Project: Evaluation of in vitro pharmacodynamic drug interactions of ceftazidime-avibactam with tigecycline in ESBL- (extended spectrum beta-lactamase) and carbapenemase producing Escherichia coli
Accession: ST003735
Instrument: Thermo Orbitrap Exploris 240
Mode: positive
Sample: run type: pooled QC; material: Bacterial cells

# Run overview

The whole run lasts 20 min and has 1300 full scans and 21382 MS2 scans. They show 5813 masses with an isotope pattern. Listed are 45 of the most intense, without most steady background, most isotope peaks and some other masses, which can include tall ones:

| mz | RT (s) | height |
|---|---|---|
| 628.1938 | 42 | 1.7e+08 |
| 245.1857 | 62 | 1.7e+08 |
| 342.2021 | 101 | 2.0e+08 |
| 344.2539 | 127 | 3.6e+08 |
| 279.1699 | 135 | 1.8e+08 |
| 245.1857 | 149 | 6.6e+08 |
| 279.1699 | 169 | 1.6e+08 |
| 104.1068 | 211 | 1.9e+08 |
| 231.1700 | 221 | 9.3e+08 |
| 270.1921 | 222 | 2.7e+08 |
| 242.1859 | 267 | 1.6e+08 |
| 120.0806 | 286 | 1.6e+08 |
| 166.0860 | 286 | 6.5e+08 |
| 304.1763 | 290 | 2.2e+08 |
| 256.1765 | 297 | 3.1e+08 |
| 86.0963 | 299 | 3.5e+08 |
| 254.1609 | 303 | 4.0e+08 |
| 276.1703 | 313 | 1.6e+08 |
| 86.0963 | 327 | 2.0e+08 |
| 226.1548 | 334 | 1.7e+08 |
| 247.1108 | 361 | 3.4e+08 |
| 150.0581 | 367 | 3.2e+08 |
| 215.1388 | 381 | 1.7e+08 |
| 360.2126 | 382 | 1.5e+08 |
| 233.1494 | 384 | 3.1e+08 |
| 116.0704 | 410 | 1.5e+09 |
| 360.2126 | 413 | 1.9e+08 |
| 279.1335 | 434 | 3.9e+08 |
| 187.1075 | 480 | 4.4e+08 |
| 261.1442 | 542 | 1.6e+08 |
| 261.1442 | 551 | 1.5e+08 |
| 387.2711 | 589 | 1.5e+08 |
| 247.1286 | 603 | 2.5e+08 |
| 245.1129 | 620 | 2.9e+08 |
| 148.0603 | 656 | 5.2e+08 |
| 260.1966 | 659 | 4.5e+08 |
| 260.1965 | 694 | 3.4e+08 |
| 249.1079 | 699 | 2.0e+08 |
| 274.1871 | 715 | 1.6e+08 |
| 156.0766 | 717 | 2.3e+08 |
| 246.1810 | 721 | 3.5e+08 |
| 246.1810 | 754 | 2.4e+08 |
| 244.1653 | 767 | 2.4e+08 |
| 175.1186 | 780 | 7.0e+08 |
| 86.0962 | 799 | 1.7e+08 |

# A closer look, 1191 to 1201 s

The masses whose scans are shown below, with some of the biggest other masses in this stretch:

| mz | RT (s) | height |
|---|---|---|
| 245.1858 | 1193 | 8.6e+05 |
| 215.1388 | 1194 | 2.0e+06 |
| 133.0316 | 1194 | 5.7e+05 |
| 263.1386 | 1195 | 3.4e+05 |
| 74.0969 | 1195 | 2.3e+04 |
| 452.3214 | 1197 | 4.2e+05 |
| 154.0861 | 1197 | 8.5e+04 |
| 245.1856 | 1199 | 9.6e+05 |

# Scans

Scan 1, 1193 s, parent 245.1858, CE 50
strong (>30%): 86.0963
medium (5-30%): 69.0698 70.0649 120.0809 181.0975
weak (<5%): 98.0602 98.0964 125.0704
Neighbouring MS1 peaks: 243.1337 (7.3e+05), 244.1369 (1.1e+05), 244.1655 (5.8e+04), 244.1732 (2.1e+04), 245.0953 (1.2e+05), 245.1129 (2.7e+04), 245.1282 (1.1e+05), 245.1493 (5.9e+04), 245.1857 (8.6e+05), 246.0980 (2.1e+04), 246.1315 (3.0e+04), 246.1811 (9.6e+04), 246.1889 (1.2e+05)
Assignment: Tentatively H-Leu-Ile-OH, CCC(C)C(NC(=O)C(N)CC(C)C)C(=O)O or a related isomer (C12H24N2O3, [M+H]+). Confidence 0.57.

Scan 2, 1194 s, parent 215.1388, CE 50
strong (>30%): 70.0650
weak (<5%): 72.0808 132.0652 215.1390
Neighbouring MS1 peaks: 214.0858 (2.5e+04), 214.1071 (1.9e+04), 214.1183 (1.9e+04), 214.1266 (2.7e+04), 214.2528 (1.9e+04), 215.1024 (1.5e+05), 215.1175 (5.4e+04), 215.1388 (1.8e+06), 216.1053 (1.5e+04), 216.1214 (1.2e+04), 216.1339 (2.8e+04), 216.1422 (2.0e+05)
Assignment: [M+H]+ of C10H18N2O3; probably H-Pro-Val-OH, CC(C)C(NC(=O)C1CCCN1)C(=O)O or a near isomer. Confidence 0.78. Likely class: Carboxylic acids and derivatives.

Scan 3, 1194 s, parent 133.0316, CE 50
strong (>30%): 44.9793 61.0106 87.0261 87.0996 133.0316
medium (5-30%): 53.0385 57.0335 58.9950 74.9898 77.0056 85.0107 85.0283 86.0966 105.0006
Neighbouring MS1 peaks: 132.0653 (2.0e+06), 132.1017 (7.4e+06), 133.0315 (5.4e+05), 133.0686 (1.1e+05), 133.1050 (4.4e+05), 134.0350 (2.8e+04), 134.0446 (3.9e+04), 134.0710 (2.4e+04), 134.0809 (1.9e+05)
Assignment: Mass differences fit CH2O2 to 87.0261. Likely formula C5H8O2S ([M+H]+, ion C5H9O2S+). Confidence 0.73. The spectrum may be mixed.
Ranked candidates for C5H8O2S [M+H]+:
  3-methylsulfanyloxolan-2-one, CSC1CCOC1=O, p=0.19
  something else, p=0.81

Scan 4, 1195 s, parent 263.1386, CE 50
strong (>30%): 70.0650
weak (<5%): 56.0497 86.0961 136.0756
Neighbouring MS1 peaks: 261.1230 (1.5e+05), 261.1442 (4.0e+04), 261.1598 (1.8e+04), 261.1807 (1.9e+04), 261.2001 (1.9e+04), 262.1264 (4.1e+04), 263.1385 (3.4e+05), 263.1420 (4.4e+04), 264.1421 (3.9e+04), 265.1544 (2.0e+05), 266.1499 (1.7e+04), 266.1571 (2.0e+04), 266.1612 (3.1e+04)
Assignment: Best ion formula, uncertain: C14H19N2O3+. Confidence 0.80.

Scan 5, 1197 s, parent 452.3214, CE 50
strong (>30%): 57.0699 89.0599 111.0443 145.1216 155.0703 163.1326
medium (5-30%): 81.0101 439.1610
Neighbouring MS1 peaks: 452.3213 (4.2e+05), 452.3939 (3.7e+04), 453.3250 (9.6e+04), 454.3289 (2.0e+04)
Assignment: [M+NH4]+ of C22H42O8; probably Bis[2-(2-butoxyethoxy)ethyl] hexandioate, CCCCOCCOCCOC(=O)CCCCC(=O)OCCOCCOCCCC or a near isomer. Confidence 0.89.
Ranked candidates for C22H42O8 [M+NH4]+:
  Bis[2-(2-butoxyethoxy)ethyl] hexandioate, CCCCOCCOCCOC(=O)CCCCC(=O)OCCOCCOCCCC, p=0.35
  bis[2-(2-butoxyethoxy)ethyl] 2-propylpropanedioate, CCCCOCCOCCOC(=O)C(CCC)C(=O)OCCOCCOCCCC, p=0.03
  something else, p=0.62

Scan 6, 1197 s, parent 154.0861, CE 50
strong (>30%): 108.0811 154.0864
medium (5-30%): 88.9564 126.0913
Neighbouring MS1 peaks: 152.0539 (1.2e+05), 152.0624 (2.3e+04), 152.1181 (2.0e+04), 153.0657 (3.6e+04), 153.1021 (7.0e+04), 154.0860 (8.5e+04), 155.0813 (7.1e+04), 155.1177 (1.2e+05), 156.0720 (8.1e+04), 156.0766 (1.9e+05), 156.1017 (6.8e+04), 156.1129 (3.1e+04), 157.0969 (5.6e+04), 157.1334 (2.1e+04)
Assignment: Mass differences fit CO to 126.0913, CH2O2 to 108.0811. Likely formula C8H11NO2 ([M+H]+, ion C8H12NO2+). Confidence 0.79.
Ranked candidates for C8H11NO2 [M+H]+:
  2-(2,5-dihydropyridin-5-yl)ethyl formate, O=COCCC1C=CCN=C1, p=0.07
  2-(2,5-dihydropyridin-4-yl)ethyl formate, O=COCCC1=CCN=CC1, p=0.04
  6-amino-4-oxatricyclo[4.2.1.03,7]nonan-5-one, NC12CC3CC(OC1=O)C2C3, p=0.03
  something else, p=0.86

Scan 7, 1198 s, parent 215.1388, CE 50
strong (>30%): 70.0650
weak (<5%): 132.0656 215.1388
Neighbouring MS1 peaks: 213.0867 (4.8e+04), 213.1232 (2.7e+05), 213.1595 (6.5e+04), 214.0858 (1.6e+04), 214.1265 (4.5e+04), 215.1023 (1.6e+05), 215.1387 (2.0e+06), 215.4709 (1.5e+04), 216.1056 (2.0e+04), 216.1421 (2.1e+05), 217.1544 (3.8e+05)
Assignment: [M+H]+ of C10H18N2O3; probably H-Pro-Val-OH, CC(C)C(NC(=O)C1CCCN1)C(=O)O or a near isomer. Confidence 0.78. Likely class: Carboxylic acids and derivatives.

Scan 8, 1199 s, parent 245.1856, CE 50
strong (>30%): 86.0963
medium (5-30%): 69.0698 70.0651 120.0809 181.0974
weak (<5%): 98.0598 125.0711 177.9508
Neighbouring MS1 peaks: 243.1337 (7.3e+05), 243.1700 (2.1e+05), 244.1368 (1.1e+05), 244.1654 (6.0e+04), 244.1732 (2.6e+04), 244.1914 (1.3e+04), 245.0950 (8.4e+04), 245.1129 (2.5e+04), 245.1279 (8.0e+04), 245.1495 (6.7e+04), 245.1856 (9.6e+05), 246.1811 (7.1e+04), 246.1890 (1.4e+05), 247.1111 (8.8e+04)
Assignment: Tentatively H-Leu-Ile-OH, CCC(C)C(NC(=O)C(N)CC(C)C)C(=O)O or a related isomer (C12H24N2O3, [M+H]+). Confidence 0.57. Likely class: Carboxylic acids and derivatives.

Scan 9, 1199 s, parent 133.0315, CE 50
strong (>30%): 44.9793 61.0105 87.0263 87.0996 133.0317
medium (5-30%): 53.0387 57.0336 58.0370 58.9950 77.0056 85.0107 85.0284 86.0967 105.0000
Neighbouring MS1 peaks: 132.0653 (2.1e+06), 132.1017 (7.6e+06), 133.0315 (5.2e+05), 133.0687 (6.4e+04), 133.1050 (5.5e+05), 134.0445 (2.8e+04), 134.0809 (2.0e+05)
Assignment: Mass differences fit CH2O2 to 87.0263. Likely formula C5H8O2S ([M+H]+, ion C5H9O2S+). Confidence 0.73. The spectrum may be mixed.
Ranked candidates for C5H8O2S [M+H]+:
  3-methylsulfanyloxolan-2-one, CSC1CCOC1=O, p=0.19
  something else, p=0.81

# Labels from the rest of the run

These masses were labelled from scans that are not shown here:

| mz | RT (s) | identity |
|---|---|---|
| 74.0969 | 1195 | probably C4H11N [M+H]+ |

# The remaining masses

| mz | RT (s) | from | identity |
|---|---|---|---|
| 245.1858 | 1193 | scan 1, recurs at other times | tentatively H-Leu-Ile-OH or an isomer, C12H24N2O3 [M+H]+ (perhaps background, or a peak's tail) |
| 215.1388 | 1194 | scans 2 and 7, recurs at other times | likely H-Pro-Val-OH or an isomer, C10H18N2O3 [M+H]+ (perhaps background, or a peak's tail) |
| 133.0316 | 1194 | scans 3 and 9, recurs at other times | probably C5H8O2S [M+H]+ (the spectrum may be mixed) (perhaps background, or a peak's tail) |
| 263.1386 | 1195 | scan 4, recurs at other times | tentatively C14H19N2O3+ (perhaps background, or a peak's tail) |
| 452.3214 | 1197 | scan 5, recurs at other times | likely Bis[2-(2-butoxyethoxy)ethyl] hexandioate or an isomer, C22H42O8 [M+NH4]+, usually a lab contaminant (perhaps background, or a peak's tail) |
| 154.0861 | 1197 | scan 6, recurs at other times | probably C8H11NO2 [M+H]+ (perhaps background, or a peak's tail) |
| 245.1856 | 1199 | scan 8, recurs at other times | tentatively H-Leu-Ile-OH or an isomer, C12H24N2O3 [M+H]+ (perhaps background, or a peak's tail) |